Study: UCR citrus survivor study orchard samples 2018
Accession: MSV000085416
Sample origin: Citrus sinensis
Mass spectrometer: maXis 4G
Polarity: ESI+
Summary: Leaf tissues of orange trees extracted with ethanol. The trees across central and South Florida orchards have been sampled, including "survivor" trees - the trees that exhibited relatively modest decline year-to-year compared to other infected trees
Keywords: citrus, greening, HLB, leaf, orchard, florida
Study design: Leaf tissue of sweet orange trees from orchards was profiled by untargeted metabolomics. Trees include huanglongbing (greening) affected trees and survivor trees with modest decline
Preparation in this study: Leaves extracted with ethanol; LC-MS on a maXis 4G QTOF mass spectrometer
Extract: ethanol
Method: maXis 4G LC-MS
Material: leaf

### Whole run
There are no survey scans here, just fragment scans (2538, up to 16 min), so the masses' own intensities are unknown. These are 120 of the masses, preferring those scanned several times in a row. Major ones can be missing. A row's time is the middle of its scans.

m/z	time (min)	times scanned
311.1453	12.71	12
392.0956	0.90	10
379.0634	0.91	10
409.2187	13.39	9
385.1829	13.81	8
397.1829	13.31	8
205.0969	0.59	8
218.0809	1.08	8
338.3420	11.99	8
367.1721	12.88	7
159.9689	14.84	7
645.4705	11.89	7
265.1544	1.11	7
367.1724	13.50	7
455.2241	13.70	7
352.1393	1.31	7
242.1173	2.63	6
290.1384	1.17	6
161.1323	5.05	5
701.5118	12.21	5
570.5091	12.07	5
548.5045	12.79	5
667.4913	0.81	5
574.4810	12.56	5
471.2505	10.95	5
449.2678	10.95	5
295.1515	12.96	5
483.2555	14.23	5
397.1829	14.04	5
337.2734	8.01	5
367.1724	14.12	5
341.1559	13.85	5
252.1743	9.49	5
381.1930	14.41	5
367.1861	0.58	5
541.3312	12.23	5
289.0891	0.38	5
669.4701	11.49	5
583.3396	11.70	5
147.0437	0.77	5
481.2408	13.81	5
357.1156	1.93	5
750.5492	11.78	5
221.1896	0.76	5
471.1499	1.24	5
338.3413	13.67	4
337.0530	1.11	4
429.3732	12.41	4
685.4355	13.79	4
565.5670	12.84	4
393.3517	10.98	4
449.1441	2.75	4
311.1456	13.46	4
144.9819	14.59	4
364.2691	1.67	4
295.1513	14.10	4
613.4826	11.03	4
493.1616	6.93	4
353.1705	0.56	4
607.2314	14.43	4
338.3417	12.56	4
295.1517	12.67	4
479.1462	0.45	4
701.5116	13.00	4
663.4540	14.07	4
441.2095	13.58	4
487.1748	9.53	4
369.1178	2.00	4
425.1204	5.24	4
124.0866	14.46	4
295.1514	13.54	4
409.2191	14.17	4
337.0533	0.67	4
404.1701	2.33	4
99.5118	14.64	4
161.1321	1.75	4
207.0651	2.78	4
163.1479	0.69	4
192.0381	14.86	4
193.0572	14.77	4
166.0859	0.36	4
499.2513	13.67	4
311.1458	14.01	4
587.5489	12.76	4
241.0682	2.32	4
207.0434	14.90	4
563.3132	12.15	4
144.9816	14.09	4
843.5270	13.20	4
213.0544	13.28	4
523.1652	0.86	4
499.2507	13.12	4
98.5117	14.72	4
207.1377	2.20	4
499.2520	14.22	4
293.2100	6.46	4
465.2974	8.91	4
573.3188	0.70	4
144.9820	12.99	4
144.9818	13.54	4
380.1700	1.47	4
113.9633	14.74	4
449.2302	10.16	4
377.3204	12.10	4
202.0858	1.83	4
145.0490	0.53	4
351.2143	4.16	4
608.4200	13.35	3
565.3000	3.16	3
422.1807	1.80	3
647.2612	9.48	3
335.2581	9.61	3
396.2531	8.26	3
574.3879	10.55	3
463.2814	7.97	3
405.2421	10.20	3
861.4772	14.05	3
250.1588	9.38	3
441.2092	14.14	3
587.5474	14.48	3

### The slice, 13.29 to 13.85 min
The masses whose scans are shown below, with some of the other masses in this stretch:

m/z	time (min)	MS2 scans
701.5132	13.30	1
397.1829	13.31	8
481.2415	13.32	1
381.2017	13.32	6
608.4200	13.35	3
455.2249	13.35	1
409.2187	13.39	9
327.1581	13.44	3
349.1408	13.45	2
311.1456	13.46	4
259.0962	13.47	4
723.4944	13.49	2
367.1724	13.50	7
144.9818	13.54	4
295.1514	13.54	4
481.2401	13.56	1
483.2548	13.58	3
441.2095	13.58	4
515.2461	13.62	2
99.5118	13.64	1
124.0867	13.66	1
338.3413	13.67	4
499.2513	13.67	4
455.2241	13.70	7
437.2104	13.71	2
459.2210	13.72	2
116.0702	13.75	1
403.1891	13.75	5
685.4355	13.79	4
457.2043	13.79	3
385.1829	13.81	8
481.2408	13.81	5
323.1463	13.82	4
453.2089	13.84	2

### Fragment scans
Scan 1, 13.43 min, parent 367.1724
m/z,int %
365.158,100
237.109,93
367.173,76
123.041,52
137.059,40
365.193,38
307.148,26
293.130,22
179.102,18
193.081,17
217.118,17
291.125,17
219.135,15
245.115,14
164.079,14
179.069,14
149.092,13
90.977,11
Ion formula probably C17H28NaO7+. The call may need more than this one scan.

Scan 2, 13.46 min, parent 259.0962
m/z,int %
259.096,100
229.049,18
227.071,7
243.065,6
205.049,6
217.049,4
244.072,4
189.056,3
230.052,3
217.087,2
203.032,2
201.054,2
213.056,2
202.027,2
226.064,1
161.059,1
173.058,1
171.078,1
The ion is C15H15O4+. This scan alone may not settle the call.
Annotated peaks:
  161.059 C10H9O2+ loss of C5H6O2
  173.058 C11H9O2+ loss of C4H6O2
  201.054 C12H9O3+ loss of C3H6O
  205.049 C11H9O4+ loss of C4H6
  217.049 C12H9O4+ loss of C3H6
  229.049 C13H9O4+ loss of C2H6
  243.065 C14H11O4+ loss of CH4
  244.072 C14H12O4+•
  259.096 precursor
Structure candidates for C15H14O4 [M+H]+, most likely first:
  0.13 Alloxanthoxyletin, COc1cc2oc(=O)ccc2c2c1C=CC(C)(C)O2
  0.09 Xanthoxyletin, COc1c2c(cc3oc(=O)ccc13)OC(C)(C)C=C2
  0.08 5-Methoxyseselin, COc1cc2c(c3oc(=O)ccc13)C=CC(C)(C)O2
  0.07 4-methoxy-8,8-dimethylpyrano[2,3-f]chromen-2-one, COc1cc(=O)oc2c3c(ccc12)OC(C)(C)C=C3
  0.05 5-methoxy-2,2-dimethylpyrano[3,2-h]chromen-9-one, COc1cc2ccc(=O)oc2c2c1C=CC(C)(C)O2
  0.58 other

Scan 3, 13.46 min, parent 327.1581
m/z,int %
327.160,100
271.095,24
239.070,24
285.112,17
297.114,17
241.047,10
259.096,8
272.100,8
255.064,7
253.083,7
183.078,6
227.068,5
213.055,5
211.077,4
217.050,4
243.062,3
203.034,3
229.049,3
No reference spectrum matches. Formula: undetermined. Losses from the precursor: C4H8 to 271.095, C5H8 to 259.096.

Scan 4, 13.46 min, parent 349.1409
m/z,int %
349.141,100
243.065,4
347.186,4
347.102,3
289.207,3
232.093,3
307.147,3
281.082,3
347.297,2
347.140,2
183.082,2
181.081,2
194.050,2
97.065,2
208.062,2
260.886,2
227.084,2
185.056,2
The ion is C20H22NaO4+. This ion alone may not settle the call.

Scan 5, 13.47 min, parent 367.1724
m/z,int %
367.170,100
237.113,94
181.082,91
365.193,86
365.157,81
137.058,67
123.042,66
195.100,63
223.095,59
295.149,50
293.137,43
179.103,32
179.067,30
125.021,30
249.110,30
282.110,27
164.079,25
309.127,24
Ion formula probably C17H28NaO7+. The call may need more than this one scan.

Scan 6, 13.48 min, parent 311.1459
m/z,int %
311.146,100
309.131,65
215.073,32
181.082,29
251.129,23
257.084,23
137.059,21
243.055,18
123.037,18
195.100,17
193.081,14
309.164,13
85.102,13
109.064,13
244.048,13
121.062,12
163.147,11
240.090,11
Ion formula probably C14H24NaO6+.

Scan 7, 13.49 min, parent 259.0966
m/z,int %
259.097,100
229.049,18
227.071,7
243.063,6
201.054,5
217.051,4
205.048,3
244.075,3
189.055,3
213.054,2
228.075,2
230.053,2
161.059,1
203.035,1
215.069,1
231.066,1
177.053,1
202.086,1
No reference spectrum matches. Formula: undetermined. Losses from the precursor: CH4O to 227.071, C2H6O to 213.054.

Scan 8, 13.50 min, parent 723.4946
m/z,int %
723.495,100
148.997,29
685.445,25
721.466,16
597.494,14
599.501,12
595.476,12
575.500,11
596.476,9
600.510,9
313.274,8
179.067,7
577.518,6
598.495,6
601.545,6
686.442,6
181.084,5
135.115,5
Ion formula probably C41H72O8P+.

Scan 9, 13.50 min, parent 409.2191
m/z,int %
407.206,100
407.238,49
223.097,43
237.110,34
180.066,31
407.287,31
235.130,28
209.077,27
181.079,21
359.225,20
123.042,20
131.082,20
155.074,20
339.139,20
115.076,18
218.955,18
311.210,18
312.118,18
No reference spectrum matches. Formula: undetermined. Small ions: 131.082 C5H11N2O2+.

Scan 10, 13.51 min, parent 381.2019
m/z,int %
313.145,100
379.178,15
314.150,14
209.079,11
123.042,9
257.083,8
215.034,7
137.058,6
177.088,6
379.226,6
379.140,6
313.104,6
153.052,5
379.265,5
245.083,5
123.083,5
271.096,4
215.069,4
Ion formula probably C22H30NaO4+. This scan alone may not settle the call.

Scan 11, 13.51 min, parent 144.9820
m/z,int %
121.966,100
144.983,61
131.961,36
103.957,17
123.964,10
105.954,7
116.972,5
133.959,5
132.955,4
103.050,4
Likely inorganic or metal-containing ion.

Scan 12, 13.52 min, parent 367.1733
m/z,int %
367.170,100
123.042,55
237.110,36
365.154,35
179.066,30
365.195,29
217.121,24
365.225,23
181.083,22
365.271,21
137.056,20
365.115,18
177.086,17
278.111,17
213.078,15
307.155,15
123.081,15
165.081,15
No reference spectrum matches. Formula: undetermined.

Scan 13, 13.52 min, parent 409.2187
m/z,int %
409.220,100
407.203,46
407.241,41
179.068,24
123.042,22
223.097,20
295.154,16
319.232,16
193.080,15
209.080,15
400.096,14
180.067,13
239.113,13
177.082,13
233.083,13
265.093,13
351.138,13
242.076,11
Ion formula probably C20H34NaO7+. The call may need more than this one scan.

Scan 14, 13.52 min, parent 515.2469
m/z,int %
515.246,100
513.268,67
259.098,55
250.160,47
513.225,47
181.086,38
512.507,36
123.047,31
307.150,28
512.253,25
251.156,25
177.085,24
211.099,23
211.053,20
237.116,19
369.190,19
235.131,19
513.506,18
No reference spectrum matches. Formula: undetermined. Losses from the precursor: C6H10O4 to 369.190.

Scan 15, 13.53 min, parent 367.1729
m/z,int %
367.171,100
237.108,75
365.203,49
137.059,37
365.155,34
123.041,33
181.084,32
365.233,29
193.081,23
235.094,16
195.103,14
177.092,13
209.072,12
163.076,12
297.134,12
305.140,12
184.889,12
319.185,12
Ion formula probably C17H28NaO7+. The call may need more than this one scan.

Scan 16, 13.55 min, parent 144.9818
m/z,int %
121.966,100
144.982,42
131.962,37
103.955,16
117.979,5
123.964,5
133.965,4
Likely inorganic or metal-containing ion.

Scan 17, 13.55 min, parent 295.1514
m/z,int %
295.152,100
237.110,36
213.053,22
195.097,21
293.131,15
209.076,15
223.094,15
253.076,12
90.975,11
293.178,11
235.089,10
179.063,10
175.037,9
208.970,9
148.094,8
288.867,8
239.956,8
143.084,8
Ion formula probably C14H24NaO5+. This scan alone may not settle the call.

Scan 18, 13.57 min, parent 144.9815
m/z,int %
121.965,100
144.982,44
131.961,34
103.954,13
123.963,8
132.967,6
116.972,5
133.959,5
Likely inorganic or metal-containing ion.

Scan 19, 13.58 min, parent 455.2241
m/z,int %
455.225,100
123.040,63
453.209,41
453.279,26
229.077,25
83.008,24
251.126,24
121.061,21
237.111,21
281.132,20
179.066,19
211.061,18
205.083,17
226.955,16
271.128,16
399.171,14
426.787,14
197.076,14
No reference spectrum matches. Formula: undetermined.

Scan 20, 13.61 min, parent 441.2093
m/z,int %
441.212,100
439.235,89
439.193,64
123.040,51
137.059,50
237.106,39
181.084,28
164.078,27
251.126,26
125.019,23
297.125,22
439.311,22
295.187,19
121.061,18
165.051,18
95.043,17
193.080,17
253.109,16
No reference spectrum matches. Formula: undetermined.

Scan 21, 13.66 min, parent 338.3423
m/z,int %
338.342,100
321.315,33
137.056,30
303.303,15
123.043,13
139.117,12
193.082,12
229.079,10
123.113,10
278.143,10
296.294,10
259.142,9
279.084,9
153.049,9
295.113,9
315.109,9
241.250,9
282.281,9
Ion formula probably C22H44NO+. This scan alone may not settle the call.

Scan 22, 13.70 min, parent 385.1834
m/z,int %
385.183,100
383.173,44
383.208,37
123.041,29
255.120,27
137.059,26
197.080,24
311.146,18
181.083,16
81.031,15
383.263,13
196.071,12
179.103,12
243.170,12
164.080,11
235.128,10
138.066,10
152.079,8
Ion formula probably C19H29O8+. This scan alone may not settle the call.

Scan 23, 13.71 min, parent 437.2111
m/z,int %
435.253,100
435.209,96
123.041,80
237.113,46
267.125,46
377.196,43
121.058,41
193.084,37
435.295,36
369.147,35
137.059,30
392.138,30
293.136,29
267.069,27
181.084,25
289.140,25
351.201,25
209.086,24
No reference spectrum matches. Formula: undetermined. Losses from the precursor: C5H8 to 369.147.

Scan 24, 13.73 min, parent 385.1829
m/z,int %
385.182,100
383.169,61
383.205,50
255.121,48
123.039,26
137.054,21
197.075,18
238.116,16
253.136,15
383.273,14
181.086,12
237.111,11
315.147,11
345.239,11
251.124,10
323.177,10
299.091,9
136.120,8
Ion formula probably C19H29O8+. This scan alone may not settle the call.

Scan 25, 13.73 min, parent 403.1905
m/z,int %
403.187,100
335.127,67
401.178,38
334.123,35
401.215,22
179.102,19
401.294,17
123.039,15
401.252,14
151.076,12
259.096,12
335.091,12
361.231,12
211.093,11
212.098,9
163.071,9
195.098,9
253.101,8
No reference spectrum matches. Formula: undetermined. Losses from the precursor: C5H8 to 335.127.

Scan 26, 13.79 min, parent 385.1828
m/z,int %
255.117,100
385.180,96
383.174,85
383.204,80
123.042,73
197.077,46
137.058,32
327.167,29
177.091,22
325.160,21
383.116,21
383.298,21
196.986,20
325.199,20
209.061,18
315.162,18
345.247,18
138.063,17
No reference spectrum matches. Formula: undetermined. Losses from the precursor: C2H4O2 to 325.160.

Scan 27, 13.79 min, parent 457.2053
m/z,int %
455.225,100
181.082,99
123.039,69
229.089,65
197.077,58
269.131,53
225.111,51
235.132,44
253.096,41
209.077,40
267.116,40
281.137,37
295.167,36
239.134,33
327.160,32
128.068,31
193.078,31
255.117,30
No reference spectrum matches. Formula: undetermined.

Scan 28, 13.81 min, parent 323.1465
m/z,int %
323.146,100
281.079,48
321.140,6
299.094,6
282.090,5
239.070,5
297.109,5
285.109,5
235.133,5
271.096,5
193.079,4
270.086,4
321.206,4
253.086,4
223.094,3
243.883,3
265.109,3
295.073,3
Ion formula probably C15H24NaO6+. The call may need more than this one scan.

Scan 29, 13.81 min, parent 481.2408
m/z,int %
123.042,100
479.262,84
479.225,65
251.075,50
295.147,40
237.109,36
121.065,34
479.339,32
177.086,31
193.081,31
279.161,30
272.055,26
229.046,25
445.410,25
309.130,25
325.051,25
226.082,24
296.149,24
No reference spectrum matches. Formula: undetermined. Small ions: 121.065 C8H9O+.

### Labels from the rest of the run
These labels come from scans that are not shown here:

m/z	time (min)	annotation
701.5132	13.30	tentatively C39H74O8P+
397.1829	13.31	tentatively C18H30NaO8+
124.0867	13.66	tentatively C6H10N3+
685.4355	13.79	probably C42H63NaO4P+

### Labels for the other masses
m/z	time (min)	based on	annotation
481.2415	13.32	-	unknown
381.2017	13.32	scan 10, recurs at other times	tentatively C22H30NaO4+ (perhaps background, or a peak's tail)
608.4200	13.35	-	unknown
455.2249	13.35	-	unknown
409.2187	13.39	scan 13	tentatively C20H34NaO7+
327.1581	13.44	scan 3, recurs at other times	unknown (perhaps background, or a peak's tail)
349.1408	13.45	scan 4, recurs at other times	probably C20H22NaO4+ (perhaps background, or a peak's tail)
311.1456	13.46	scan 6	tentatively C14H24NaO6+
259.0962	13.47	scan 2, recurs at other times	probably C15H15O4+ (perhaps background, or a peak's tail)
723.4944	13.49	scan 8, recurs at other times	tentatively C41H72O8P+ (perhaps background, or a peak's tail)
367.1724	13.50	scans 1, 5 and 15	tentatively C17H28NaO7+
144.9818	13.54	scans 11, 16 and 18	probably an inorganic or metal-containing ion
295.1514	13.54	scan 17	tentatively C14H24NaO5+
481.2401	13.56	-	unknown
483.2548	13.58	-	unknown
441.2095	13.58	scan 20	unknown
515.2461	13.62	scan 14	unknown
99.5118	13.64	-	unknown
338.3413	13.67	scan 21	tentatively C22H44NO+
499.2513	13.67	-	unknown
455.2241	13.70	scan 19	unknown
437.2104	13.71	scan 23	unknown
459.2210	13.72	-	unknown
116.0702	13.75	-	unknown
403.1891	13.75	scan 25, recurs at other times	unknown (perhaps background, or a peak's tail)
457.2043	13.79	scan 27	unknown
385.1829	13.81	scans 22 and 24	tentatively C19H29O8+
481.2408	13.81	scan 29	unknown
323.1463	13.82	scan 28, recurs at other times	tentatively C15H24NaO6+ (perhaps background, or a peak's tail)
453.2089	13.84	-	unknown